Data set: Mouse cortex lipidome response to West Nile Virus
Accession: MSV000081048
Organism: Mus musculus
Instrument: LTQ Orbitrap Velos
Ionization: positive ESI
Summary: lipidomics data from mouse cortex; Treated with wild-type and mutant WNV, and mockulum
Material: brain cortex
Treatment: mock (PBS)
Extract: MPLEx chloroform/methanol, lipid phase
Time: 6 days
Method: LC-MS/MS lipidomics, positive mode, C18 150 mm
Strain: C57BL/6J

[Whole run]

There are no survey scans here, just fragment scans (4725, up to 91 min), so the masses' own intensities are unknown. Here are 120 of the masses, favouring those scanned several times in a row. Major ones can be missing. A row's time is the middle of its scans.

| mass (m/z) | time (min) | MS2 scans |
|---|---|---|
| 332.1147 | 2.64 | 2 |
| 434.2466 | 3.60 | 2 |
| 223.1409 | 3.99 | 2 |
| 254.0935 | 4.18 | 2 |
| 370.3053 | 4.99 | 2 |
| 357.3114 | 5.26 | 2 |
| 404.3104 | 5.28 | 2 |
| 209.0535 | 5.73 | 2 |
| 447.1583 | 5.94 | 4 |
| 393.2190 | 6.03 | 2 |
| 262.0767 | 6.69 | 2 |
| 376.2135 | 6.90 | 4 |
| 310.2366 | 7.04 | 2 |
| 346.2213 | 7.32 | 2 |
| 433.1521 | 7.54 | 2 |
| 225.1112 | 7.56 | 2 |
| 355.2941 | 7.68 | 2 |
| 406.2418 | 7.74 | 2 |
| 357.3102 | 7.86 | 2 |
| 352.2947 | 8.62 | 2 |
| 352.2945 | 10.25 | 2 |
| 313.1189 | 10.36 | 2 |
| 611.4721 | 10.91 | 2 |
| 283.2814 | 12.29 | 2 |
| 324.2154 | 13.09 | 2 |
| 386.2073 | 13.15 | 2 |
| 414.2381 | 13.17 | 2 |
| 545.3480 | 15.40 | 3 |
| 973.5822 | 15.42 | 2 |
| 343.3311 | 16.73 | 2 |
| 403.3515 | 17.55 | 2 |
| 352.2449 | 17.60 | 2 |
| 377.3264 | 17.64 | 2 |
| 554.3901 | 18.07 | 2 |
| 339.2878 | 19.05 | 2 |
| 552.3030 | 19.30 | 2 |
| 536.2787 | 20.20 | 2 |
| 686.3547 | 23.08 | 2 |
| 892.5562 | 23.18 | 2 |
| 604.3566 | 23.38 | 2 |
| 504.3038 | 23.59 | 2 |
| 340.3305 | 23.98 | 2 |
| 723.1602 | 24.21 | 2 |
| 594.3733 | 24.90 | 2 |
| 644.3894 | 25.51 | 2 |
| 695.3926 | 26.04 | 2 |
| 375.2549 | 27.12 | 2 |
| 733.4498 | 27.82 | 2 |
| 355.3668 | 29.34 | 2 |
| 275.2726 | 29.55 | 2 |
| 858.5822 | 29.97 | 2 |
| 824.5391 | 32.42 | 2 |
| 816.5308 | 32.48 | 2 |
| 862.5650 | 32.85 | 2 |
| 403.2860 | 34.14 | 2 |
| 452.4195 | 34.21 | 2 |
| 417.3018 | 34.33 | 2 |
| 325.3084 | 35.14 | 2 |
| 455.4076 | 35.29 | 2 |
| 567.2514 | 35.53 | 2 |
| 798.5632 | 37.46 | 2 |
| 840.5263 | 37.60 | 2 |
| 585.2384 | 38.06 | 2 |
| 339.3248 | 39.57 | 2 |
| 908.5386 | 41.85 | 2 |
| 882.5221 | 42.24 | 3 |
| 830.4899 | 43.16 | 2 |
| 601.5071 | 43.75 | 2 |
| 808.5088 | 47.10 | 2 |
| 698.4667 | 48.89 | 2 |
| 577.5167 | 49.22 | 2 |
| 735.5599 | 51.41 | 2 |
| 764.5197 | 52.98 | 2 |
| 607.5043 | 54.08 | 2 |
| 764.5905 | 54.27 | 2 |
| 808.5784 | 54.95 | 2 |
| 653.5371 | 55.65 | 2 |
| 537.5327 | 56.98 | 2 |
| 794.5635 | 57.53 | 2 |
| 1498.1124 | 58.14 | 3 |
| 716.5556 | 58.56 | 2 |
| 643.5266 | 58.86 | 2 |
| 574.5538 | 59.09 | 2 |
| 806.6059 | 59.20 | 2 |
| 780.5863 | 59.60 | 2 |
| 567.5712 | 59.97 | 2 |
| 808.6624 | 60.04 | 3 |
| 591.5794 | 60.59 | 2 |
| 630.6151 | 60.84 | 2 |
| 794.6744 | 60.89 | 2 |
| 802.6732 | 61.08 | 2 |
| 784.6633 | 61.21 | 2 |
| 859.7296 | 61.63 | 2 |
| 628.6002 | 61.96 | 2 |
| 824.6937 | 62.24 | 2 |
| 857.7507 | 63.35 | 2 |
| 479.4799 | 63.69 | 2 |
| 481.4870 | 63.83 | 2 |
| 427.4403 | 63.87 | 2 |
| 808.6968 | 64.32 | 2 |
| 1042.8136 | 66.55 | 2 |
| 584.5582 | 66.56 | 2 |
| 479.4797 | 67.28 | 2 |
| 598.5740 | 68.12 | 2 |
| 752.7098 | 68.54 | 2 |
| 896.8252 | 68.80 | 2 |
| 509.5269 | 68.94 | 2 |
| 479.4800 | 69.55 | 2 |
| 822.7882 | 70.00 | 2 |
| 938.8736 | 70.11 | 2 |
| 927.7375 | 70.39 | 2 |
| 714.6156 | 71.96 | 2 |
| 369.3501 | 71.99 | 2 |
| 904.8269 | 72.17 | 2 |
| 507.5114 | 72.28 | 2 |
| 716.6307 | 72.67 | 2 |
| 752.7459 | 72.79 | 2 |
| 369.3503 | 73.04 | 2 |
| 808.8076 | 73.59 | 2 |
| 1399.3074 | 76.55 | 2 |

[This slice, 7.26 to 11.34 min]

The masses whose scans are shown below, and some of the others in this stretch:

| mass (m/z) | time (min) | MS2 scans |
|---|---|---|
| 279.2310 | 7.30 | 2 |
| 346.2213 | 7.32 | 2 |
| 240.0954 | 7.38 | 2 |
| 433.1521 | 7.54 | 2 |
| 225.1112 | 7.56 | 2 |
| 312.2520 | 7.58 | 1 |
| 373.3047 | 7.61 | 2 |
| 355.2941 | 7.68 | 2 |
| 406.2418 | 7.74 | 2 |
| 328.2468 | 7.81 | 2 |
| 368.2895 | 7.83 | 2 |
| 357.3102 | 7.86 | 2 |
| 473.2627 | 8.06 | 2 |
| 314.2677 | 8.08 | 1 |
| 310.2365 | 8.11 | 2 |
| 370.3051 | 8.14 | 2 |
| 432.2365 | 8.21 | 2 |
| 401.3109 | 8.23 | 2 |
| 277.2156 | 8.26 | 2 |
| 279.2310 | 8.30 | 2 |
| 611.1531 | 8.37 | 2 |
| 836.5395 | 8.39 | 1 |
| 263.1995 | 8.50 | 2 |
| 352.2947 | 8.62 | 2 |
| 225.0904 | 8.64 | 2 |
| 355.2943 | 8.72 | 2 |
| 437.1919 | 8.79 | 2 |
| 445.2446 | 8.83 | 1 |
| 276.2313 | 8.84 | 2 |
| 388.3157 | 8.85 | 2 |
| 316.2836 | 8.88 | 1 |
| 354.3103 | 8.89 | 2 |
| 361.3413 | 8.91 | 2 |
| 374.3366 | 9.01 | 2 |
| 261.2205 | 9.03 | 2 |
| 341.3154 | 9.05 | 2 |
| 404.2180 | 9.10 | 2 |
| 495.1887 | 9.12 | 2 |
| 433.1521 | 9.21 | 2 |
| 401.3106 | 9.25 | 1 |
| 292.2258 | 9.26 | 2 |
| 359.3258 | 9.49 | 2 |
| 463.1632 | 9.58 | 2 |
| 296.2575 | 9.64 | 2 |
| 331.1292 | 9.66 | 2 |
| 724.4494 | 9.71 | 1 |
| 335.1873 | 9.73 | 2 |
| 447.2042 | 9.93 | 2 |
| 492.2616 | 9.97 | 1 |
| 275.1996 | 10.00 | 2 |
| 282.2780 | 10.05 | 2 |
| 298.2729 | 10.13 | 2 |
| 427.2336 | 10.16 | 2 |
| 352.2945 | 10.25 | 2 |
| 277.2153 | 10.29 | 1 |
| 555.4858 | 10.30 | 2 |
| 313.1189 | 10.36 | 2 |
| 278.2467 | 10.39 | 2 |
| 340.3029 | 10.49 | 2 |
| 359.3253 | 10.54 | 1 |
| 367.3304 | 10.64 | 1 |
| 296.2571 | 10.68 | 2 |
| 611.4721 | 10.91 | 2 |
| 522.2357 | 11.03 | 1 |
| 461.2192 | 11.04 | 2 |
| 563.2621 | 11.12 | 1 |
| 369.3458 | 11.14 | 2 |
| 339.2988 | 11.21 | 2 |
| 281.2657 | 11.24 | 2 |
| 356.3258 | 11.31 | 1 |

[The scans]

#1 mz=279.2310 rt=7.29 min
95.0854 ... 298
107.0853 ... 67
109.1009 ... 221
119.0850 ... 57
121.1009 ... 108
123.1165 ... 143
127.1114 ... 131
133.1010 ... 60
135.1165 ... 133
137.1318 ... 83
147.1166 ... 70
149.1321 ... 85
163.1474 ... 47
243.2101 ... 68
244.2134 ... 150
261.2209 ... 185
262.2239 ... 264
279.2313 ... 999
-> Fragment formulas: 261.2209 C18H29O+, 109.1009 C8H13+, 95.0854 C7H11+. Ion formula C18H31O2+; adduct and structure open.

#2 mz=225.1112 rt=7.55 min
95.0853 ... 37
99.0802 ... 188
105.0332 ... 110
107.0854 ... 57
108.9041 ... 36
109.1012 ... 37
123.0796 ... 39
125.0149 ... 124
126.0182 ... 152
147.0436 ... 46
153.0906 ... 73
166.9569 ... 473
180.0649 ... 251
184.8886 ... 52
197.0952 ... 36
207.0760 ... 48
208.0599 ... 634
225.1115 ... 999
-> Tentative composition C12H17O4+. The call may need more than this one scan.

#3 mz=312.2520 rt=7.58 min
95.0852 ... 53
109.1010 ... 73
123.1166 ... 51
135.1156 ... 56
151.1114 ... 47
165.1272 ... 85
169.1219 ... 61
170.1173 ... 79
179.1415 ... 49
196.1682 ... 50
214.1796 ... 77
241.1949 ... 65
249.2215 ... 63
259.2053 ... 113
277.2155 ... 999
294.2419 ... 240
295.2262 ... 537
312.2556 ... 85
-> Fragment formulas: 295.2262 C18H31O3+, 294.2419 C18H32NO2+, 277.2155 C18H29O2+, 259.2053 C18H27O+. Ion formula C18H34NO3+; adduct and structure open.

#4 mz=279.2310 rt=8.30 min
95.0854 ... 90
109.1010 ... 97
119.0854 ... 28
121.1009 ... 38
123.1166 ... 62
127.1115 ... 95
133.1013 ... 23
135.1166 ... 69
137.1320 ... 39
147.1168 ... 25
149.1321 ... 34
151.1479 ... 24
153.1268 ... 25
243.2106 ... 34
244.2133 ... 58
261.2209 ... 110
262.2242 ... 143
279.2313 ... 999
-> Precursor loses H2O to 261.2209, 2 H2O to 243.2106. Assigned ions: 261.2209 C18H29O+, 109.1010 C8H13+. Ion formula C18H31O2+; adduct and structure open.

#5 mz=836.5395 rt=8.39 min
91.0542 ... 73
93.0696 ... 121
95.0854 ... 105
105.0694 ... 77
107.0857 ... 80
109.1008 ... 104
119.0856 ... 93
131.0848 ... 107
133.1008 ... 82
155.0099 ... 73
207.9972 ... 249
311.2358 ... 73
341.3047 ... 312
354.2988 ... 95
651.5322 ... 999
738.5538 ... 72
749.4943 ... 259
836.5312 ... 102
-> Assigned product ions: 341.3047 C21H41O3+, 131.0848 C10H11+, 95.0854 C7H11+, 93.0696 C7H9+. Fragments are those of a phosphatidylserine. Mass fits PS 40:6, C46H78NO10P, as [M+H]+.

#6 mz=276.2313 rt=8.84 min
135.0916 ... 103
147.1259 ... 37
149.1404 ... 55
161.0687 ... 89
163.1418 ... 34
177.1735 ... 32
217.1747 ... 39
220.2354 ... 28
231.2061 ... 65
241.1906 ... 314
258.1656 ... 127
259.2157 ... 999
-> Ion formula C18H30NO+; adduct and structure open. A better scan would help confirm this. Much of the strong signal is not assigned to this ion.

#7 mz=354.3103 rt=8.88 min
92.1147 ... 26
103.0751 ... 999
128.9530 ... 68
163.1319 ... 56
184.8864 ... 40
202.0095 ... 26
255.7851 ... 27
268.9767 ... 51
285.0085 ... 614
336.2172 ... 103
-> Reads as siloxane background ion. A better scan would help confirm this.

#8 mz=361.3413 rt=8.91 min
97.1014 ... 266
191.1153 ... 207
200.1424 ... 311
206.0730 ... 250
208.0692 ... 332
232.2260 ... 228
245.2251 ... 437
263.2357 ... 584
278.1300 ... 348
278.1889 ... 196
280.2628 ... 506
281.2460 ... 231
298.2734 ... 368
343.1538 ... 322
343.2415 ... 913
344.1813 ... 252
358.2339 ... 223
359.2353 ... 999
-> Small ions: 97.1014 C7H13+. No formula scored well. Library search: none.

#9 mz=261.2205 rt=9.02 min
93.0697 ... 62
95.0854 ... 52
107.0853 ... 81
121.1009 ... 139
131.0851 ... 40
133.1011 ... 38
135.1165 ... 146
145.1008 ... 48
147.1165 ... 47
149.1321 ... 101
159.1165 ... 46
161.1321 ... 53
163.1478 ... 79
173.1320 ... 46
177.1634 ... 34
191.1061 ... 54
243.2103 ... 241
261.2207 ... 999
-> Fragments: 243.2103 C18H27+, 149.1321 C11H17+, 135.1165 C10H15+, 121.1009 C9H13+. Ion formula C18H29O+; adduct and structure open.

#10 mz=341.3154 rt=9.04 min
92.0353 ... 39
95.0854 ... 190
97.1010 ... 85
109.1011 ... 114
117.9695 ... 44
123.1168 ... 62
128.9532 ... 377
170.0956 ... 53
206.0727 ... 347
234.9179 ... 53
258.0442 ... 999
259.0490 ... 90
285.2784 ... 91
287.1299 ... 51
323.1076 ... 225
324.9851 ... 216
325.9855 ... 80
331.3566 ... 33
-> Small ions: 123.1168 C9H15+, 109.1011 C8H13+, 97.1010 C7H13+, 95.0854 C7H11+. No formula scored well. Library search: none.

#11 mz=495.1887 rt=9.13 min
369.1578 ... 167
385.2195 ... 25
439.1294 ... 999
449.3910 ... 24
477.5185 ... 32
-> Candidate ion formulas, none certain: C30H27N2O5+ 0.11. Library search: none.

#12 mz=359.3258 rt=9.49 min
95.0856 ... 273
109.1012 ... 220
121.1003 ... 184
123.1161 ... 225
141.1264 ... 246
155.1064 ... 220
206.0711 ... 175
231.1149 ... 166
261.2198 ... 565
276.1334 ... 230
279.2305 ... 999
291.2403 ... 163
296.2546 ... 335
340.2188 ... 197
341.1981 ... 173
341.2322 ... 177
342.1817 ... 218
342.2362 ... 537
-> Ion formula C20H43N2O3+; adduct and structure open. A better scan would help confirm this.

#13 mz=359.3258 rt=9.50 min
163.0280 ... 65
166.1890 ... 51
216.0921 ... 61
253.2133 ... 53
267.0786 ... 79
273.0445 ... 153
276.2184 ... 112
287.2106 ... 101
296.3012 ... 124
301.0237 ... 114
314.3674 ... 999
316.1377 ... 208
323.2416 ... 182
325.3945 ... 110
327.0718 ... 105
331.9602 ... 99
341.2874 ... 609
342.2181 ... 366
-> Ion formula C20H43N2O3+; adduct and structure open. A better scan would help confirm this. Much of the strong signal is not assigned to this ion.

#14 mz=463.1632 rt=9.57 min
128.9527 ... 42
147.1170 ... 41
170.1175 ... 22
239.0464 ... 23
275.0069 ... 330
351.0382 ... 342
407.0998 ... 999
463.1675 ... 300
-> Candidate ion formulas, none certain: C21H27N4O6S+ 0.14. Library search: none.

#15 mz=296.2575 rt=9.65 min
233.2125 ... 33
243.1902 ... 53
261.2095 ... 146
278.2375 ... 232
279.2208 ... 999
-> Tentative composition C18H34NO2+. A better scan would help confirm this.

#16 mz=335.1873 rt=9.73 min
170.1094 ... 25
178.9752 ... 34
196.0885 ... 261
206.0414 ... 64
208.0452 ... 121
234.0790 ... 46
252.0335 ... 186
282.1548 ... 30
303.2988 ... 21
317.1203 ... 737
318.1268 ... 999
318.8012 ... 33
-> Ion formula C19H28ClN2O+; adduct and structure open. A better scan would help confirm this. Much of the strong signal is not assigned to this ion.

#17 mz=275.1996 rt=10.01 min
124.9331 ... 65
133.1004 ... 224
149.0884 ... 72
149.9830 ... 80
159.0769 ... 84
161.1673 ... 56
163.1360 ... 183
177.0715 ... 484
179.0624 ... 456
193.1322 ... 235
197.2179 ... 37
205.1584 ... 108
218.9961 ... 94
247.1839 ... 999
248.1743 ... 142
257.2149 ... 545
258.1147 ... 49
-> Ion formula C18H27O2+; adduct and structure open. A better scan would help confirm this.

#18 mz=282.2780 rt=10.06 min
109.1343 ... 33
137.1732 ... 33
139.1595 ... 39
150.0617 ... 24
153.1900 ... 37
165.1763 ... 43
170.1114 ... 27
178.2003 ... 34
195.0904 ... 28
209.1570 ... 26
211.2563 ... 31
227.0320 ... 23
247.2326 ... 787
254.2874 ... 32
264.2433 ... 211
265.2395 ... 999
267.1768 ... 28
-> Ion formula C18H36NO+; adduct and structure open.

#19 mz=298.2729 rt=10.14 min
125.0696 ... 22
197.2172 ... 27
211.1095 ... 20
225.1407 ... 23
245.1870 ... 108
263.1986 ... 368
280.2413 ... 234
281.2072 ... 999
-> Tentative composition C18H36NO2+. A better scan would help confirm this. Much of the strong signal is not assigned to this ion.

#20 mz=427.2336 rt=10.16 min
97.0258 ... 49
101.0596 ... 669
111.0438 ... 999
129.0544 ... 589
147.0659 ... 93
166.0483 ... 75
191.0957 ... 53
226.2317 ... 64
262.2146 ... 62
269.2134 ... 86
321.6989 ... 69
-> Small ions: 129.0544 C6H9O3+, 111.0438 C6H7O2+, 101.0596 C5H9O2+. No formula scored well. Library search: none.

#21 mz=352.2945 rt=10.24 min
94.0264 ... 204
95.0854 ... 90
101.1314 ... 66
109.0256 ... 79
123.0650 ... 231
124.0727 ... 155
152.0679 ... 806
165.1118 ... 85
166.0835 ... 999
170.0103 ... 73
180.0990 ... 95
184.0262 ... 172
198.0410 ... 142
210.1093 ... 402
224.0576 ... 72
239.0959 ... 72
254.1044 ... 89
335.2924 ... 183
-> Small ions: 123.0650 C4H11O4+, 95.0854 C7H11+. No formula scored well. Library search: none.

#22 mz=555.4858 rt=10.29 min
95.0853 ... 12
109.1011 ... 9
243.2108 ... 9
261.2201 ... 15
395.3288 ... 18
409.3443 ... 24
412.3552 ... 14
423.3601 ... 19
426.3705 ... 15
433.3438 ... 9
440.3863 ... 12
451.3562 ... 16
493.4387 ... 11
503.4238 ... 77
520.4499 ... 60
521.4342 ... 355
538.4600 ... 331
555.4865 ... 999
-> Precursor loses NH3 to 538.4600, H2O + NH3 to 520.4499. Tentative composition C36H63N2O2+. A better scan would help confirm this.

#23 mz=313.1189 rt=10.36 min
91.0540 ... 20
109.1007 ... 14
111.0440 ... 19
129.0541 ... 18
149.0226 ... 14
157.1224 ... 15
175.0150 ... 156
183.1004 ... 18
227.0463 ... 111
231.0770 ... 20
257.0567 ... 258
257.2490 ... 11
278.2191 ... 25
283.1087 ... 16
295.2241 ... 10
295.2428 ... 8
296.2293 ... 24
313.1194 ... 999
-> Precursor loses C4H8 to 257.0567. Small ions: 157.1224 C9H17O2+, 111.0440 C6H7O2+, 109.1007 C8H13+, 91.0540 C7H7+. Candidate ion formulas, none certain: C15H22O5P+ 0.38. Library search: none.

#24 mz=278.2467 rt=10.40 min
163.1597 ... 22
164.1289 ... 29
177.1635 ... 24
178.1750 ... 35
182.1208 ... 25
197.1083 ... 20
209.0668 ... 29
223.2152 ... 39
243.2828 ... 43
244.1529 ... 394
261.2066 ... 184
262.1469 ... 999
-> Ion formula C18H32NO+; adduct and structure open. A better scan would help confirm this. Much of the strong signal is not assigned to this ion.

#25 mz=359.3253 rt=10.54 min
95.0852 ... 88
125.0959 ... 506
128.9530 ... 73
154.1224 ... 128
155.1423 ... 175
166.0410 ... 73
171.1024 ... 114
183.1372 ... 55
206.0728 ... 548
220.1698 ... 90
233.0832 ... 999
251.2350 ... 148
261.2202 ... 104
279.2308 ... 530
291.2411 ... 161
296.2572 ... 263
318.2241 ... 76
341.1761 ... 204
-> Small ions: 154.1224 C9H16NO+, 125.0959 C8H13O+, 95.0852 C7H11+. No formula scored well. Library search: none.

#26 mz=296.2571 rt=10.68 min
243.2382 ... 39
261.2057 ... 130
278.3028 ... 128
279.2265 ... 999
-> Tentative composition C18H34NO2+.

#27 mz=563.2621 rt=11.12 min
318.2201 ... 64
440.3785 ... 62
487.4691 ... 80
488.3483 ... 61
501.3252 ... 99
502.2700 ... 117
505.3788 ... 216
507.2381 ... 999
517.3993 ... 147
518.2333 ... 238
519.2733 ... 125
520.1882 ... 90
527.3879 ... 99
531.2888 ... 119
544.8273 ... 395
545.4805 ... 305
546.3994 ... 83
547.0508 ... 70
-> Precursor loses CO2 to 519.2733. Tentative composition C34H35N4O4+.

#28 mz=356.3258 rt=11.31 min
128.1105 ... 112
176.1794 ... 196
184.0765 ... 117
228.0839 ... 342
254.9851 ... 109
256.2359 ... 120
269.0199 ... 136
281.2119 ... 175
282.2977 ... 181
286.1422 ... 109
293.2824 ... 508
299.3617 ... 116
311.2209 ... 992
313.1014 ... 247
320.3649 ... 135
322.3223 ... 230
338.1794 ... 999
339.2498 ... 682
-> Tentative composition C20H42N3O2+. This ion alone may not settle the call. Much of the strong signal is not assigned to this ion.

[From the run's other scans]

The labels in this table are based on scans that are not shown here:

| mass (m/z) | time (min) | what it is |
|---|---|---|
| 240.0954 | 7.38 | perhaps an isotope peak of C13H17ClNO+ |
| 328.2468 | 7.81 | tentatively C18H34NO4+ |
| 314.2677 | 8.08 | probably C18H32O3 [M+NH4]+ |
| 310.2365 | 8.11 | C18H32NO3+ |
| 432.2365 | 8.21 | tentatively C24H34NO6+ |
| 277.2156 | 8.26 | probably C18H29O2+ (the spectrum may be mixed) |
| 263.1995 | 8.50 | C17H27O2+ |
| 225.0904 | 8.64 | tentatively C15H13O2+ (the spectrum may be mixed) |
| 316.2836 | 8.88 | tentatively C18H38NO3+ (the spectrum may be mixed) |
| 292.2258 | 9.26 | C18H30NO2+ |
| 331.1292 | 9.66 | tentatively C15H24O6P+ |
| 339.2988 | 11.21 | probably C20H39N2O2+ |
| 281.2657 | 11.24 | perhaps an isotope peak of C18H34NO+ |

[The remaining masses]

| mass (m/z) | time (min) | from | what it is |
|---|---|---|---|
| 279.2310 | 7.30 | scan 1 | C18H31O2+ |
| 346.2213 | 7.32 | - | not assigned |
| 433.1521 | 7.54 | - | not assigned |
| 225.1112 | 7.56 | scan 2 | tentatively C12H17O4+ |
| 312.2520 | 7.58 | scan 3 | C18H34NO3+ |
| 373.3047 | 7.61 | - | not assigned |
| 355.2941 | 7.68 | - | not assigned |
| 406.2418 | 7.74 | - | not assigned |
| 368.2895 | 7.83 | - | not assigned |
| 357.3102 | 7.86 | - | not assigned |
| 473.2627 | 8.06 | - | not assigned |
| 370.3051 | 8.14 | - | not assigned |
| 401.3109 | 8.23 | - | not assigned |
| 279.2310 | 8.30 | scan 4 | C18H31O2+ |
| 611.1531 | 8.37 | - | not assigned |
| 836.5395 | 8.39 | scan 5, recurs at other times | PS 40:6, C46H78NO10P [M+H]+ (perhaps background, or a peak's tail) |
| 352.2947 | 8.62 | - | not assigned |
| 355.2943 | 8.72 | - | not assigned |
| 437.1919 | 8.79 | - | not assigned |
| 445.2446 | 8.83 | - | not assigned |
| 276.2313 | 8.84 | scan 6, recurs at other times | probably C18H30NO+ (the spectrum may be mixed) (perhaps background, or a peak's tail) |
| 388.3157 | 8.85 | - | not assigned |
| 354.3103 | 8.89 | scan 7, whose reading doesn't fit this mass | not assigned |
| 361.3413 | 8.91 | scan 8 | not assigned |
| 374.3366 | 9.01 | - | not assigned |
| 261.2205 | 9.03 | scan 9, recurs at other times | C18H29O+ (perhaps background, or a peak's tail) |
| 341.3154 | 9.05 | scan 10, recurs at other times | not assigned (perhaps background, or a peak's tail) |
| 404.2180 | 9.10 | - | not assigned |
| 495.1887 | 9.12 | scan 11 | not assigned |
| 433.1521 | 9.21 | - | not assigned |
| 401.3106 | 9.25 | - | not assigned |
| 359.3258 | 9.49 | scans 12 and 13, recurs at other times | probably C20H43N2O3+ (perhaps background, or a peak's tail) |
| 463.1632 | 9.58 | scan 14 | not assigned |
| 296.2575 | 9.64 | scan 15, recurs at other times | tentatively C18H34NO2+ (perhaps background, or a peak's tail) |
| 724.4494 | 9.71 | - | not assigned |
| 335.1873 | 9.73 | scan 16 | probably C19H28ClN2O+ (the spectrum may be mixed) |
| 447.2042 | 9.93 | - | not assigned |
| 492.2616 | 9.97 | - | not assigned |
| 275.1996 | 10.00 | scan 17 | probably C18H27O2+ |
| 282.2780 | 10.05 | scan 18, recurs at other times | probably C18H36NO+ (perhaps background, or a peak's tail) |
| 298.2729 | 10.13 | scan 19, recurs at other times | tentatively C18H36NO2+ (the spectrum may be mixed) (perhaps background, or a peak's tail) |
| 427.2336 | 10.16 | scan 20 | not assigned |
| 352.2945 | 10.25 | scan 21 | not assigned |
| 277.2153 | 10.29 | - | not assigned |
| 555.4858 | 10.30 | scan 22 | tentatively C36H63N2O2+ |
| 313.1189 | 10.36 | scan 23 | not assigned |
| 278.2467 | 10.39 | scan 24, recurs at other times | probably C18H32NO+ (the spectrum may be mixed) (perhaps background, or a peak's tail) |
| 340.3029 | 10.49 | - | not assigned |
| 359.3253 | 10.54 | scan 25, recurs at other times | not assigned (perhaps background, or a peak's tail) |
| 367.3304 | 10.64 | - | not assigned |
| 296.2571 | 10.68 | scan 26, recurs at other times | tentatively C18H34NO2+ (perhaps background, or a peak's tail) |
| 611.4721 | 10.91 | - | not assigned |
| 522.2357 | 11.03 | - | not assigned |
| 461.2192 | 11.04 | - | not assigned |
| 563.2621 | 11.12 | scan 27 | tentatively C34H35N4O4+ |
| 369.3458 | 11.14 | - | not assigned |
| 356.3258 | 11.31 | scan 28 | tentatively C20H42N3O2+ (the spectrum may be mixed) |